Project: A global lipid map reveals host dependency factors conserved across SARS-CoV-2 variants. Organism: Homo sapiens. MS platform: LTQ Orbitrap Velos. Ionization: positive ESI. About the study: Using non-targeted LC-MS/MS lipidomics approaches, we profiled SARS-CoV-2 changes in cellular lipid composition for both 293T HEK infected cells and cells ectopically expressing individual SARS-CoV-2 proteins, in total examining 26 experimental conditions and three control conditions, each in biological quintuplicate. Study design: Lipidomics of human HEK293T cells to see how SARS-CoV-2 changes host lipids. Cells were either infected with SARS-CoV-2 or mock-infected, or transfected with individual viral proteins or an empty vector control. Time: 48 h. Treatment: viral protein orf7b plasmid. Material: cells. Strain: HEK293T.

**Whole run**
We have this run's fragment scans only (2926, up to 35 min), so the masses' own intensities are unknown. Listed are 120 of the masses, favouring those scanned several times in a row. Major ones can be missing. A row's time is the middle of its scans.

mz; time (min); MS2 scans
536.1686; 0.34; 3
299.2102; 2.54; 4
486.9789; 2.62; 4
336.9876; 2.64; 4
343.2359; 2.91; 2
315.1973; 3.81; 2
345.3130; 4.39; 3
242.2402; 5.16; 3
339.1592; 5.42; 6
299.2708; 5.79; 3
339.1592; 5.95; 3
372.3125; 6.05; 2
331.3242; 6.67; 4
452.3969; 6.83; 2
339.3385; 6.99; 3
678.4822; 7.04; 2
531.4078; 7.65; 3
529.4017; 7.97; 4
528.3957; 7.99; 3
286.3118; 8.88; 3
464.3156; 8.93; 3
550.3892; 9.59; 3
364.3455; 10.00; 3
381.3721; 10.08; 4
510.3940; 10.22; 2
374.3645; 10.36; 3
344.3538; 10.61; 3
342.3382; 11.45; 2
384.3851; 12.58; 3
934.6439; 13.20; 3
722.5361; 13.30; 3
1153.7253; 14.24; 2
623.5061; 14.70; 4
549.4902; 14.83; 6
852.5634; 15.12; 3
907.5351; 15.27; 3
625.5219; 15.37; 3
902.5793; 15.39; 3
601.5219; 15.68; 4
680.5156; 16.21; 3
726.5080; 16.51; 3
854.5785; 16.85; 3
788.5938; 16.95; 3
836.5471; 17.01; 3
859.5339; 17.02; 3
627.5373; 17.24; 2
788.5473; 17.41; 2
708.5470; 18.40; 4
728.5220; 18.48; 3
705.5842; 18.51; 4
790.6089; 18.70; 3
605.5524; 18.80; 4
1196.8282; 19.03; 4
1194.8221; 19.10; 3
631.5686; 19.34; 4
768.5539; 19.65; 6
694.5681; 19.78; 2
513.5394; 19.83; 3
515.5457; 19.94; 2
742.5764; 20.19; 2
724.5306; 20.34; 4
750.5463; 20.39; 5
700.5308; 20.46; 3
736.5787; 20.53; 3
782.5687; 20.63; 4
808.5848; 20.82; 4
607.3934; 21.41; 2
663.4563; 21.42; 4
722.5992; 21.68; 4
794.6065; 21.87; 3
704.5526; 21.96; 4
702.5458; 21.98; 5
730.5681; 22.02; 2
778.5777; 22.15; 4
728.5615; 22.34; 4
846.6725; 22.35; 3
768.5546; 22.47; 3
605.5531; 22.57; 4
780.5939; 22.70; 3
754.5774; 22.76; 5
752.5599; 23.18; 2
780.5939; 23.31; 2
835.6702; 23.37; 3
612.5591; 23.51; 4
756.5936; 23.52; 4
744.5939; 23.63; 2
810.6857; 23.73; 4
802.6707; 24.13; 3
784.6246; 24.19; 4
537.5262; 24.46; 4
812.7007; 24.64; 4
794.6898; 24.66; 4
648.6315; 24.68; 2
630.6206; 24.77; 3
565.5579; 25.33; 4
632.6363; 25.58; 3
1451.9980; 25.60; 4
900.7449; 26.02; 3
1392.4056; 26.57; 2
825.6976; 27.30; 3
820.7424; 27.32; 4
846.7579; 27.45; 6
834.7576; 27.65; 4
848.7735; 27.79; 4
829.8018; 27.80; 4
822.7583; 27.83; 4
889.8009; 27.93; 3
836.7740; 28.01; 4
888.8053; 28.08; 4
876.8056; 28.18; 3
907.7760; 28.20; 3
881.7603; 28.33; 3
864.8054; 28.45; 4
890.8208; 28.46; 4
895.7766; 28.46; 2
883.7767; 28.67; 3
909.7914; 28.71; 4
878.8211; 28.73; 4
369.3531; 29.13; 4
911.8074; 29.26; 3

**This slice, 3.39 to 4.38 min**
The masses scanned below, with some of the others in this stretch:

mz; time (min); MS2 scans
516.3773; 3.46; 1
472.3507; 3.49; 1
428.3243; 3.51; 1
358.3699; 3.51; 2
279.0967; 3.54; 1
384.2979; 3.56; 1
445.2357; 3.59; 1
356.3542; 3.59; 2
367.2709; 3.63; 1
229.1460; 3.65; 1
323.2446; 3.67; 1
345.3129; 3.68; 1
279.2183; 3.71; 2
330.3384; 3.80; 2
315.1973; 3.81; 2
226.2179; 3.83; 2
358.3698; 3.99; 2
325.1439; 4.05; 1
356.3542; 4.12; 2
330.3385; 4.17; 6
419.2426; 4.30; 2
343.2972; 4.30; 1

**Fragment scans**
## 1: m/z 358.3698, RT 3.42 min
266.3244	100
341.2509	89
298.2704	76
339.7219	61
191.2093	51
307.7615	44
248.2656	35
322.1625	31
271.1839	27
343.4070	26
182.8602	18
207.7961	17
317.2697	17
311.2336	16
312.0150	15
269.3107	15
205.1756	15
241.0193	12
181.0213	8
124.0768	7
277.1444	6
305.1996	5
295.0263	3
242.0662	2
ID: Ion formula probably C22H48NO2+. A better scan would help confirm this. Much of the strong signal is not assigned to this ion.

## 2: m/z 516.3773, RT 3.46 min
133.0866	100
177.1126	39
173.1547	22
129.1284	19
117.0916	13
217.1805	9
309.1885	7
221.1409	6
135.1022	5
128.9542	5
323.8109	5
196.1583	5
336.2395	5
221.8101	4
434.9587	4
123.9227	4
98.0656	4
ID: Tentatively CCCCCCOCCOCCOCCOCCOCCOCCOCCOCCOCCO (C24H50O10, [M+NH4]+). (p = 0.61). Class: Organooxygen compounds.
Fragment ions: 217.1805 C12H25O3+ | 177.1126 C8H17O4+ | 173.1547 C10H21O2+ | 135.1022 C6H15O3+ | 133.0866 C6H13O3+ | 129.1284 C8H17O+ | 117.0916 C6H13O2+
Ranked candidates for C24H50O10 [M+NH4]+: 0.61 CCCCCCOCCOCCOCCOCCOCCOCCOCCOCCOCCO | 0.03 CCC(C)CCOCCOCCOCCOCCOCCOCCOCCOCCOCCO (in silico) | 0.36 other

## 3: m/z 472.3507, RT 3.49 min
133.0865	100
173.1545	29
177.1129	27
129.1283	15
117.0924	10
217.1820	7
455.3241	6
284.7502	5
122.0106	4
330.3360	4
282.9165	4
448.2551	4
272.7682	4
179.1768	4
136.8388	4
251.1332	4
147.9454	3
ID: Tentatively CCCCCCOCCOCCOCCOCCOCCOCCOCCOCCO (C22H46O9, [M+NH4]+). (p = 0.64). Class: Organooxygen compounds.
Fragment ions: 455.3241 C22H47O9+ | 177.1129 C8H17O4+ | 173.1545 C10H21O2+ | 133.0865 C6H13O3+ | 129.1283 C8H17O+ | 117.0924 C6H13O2+
Ranked candidates for C22H46O9 [M+NH4]+: 0.64 CCCCCCOCCOCCOCCOCCOCCOCCOCCOCCO | 0.08 CCC(C)CCOCCOCCOCCOCCOCCOCCOCCOCCO | 0.28 other

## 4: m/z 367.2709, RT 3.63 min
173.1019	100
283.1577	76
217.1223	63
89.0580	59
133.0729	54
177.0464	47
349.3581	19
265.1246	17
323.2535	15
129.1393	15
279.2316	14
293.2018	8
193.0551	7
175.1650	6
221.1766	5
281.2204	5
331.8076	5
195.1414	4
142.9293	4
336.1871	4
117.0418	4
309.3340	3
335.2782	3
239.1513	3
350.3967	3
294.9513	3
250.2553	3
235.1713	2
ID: Ion formula C18H39O7+; adduct and structure open. A better scan would help confirm this. Much of the strong signal is not assigned to this ion.

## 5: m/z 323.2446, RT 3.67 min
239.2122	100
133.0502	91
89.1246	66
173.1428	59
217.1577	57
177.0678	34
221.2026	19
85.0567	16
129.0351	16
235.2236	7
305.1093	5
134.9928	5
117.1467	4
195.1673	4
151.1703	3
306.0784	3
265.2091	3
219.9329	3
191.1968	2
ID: Ion formula C16H35O6+; adduct and structure open. A better scan would help confirm this. Much of the strong signal is not assigned to this ion.

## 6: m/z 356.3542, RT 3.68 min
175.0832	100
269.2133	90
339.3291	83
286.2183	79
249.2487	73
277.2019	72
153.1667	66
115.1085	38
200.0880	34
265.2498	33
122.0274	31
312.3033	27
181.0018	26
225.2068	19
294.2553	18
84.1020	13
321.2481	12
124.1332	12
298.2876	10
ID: Ion formula probably C22H46NO2+. Much of the strong signal is not assigned to this ion.

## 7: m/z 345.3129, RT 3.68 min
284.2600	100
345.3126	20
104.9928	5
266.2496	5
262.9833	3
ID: Ion formula probably C19H41N2O3+. (p = 0.54).
Fragment ions: 345.3126 C19H41N2O3+ precursor | 284.2600 C17H34NO2+ | 266.2496 C17H32NO+
Ranked candidates for C19H40N2O3 [M+H]+: 0.13 C[N+](C)([O-])CCCNC(=O)CCCCCCCCCCCCCO (in silico) | 0.87 other

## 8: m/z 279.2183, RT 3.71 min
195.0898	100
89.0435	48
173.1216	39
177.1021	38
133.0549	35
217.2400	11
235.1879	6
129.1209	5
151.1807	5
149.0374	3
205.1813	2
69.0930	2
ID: Ion formula C14H31O5+; adduct and structure open. A better scan would help confirm this. Much of the strong signal is not assigned to this ion.

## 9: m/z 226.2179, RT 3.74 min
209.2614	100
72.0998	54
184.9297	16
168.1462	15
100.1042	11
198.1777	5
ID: Ion formula probably C14H28NO+. A better scan would help confirm this. Much of the strong signal is not assigned to this ion.

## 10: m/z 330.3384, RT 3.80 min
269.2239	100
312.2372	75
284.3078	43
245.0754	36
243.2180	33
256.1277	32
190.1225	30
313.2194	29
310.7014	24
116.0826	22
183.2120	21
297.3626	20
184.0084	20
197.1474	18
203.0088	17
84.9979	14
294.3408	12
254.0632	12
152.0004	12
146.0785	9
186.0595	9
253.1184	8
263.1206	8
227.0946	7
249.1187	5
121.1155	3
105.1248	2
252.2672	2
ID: Ion formula probably C20H44NO2+. Much of the strong signal is not assigned to this ion.

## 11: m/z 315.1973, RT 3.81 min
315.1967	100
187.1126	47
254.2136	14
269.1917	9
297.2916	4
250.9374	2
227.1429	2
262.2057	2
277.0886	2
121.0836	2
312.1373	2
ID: Ion formula probably C20H27O3+. A better scan would help confirm this. (p = 0.69).
Fragment ions: 315.1967 C20H27O3+ precursor | 269.1917 C19H25O+ | 187.1126 C13H15O+
Ranked candidates for C20H26O3 [M+H]+: 0.10 CC(C)c1ccc2c(c1)C(=O)CC1C(C)(C(=O)O)CCCC21C | 0.90 other

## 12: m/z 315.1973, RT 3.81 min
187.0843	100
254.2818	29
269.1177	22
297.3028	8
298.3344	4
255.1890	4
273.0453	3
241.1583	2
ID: Ion formula probably C20H27O3+. A better scan would help confirm this. Much of the strong signal is not assigned to this ion.

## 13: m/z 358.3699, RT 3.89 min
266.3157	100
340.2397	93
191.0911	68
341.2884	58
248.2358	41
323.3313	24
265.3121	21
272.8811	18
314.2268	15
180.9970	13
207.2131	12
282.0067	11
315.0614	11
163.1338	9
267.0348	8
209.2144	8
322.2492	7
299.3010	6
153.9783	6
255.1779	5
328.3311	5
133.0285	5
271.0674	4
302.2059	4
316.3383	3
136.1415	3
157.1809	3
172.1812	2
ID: Ion formula probably C22H48NO2+. Much of the strong signal is not assigned to this ion.

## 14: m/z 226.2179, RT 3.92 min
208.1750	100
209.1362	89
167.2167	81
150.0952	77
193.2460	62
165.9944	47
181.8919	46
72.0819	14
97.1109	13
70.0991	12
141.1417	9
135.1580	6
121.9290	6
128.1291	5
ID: Ion formula probably C14H28NO+. A better scan would help confirm this. Much of the strong signal is not assigned to this ion.

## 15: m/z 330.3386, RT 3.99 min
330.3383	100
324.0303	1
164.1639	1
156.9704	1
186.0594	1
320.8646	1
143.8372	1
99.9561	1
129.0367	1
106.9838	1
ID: Ion formula probably C20H44NO2+. A better scan would help confirm this.

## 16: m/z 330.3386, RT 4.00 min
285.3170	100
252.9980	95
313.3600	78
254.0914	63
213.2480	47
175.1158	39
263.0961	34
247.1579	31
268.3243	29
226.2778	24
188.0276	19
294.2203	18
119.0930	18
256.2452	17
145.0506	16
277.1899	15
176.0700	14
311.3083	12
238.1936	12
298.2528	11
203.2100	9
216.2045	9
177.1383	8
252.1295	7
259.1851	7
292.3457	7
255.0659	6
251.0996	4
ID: Ion formula probably C20H44NO2+. Much of the strong signal is not assigned to this ion.

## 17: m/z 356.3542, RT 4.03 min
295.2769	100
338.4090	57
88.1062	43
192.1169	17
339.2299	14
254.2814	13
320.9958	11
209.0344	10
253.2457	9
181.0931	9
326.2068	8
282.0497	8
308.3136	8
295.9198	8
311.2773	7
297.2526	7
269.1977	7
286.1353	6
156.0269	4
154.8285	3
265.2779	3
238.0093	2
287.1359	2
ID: Ion formula probably C22H46NO2+. Much of the strong signal is not assigned to this ion.

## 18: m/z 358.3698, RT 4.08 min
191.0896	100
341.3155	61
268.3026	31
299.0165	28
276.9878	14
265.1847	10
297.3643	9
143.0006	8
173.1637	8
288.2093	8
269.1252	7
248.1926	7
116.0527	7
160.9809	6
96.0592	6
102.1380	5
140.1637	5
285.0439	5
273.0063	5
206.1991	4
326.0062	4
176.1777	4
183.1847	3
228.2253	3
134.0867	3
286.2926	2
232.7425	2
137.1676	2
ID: Ion formula probably C22H48NO2+. Much of the strong signal is not assigned to this ion.

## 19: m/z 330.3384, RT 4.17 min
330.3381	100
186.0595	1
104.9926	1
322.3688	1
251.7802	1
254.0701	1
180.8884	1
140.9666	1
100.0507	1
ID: Ion formula probably C20H44NO2+.

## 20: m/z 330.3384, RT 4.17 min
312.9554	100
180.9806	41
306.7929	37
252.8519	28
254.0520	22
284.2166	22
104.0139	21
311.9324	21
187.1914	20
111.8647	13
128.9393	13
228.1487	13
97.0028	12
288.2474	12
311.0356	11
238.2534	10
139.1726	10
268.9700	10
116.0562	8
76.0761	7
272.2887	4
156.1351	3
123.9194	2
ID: Ion formula probably C20H44NO2+. Much of the strong signal is not assigned to this ion.

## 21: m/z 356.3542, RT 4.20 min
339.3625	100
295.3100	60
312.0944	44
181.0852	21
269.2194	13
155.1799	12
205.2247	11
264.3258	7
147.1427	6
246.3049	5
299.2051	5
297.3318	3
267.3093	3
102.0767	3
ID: Ion formula probably C22H46NO2+. Much of the strong signal is not assigned to this ion.

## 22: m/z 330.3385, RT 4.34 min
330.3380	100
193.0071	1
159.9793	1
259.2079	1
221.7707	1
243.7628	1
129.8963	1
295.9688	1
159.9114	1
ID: Ion formula probably C20H44NO2+.

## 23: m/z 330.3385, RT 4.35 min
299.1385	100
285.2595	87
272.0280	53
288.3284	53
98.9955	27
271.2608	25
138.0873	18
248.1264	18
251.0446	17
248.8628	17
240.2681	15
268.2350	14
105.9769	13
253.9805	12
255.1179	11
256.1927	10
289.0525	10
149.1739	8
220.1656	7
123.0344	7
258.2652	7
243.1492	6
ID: Ion formula probably C20H44NO2+. Much of the strong signal is not assigned to this ion.

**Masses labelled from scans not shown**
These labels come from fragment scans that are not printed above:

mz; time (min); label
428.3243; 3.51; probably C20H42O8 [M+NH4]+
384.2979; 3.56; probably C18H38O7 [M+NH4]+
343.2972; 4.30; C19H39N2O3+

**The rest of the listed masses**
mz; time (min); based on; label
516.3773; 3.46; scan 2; tentatively CCCCCCOCCOCCOCCOCCOCCOCCOCCOCCOCCO, C24H50O10 [M+NH4]+, usually a lab contaminant
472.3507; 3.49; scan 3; tentatively CCCCCCOCCOCCOCCOCCOCCOCCOCCOCCO, C22H46O9 [M+NH4]+, usually a lab contaminant
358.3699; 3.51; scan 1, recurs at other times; tentatively C22H48NO2+ (the spectrum may be mixed) (perhaps background, or a peak's tail)
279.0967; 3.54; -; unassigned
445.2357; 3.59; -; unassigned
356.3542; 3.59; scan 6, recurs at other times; tentatively C22H46NO2+ (the spectrum may be mixed) (perhaps background, or a peak's tail)
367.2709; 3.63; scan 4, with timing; probably [M+H]+ of the molecule that gives 384.2979 (C18H38O7)
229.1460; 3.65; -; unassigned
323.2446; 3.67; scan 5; probably C16H35O6+ (the spectrum may be mixed)
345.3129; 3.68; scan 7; tentatively C19H41N2O3+
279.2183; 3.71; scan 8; probably C14H31O5+ (the spectrum may be mixed)
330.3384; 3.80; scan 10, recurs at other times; tentatively C20H44NO2+ (the spectrum may be mixed) (perhaps background, or a peak's tail)
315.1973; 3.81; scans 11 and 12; tentatively C20H27O3+
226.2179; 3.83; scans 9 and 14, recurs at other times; tentatively C14H28NO+ (the spectrum may be mixed) (perhaps background, or a peak's tail)
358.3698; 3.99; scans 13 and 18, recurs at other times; tentatively C22H48NO2+ (the spectrum may be mixed) (perhaps background, or a peak's tail)
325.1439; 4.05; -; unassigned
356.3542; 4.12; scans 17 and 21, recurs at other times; tentatively C22H46NO2+ (the spectrum may be mixed) (perhaps background, or a peak's tail)
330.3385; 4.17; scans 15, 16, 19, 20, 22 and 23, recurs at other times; tentatively C20H44NO2+ (perhaps background, or a peak's tail)
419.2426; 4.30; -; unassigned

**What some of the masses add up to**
- At 3.56 min, 2 masses probably come from one molecule, C18H38O7: 384.2979 [M+NH4]+ and 367.2709 [M+H]+.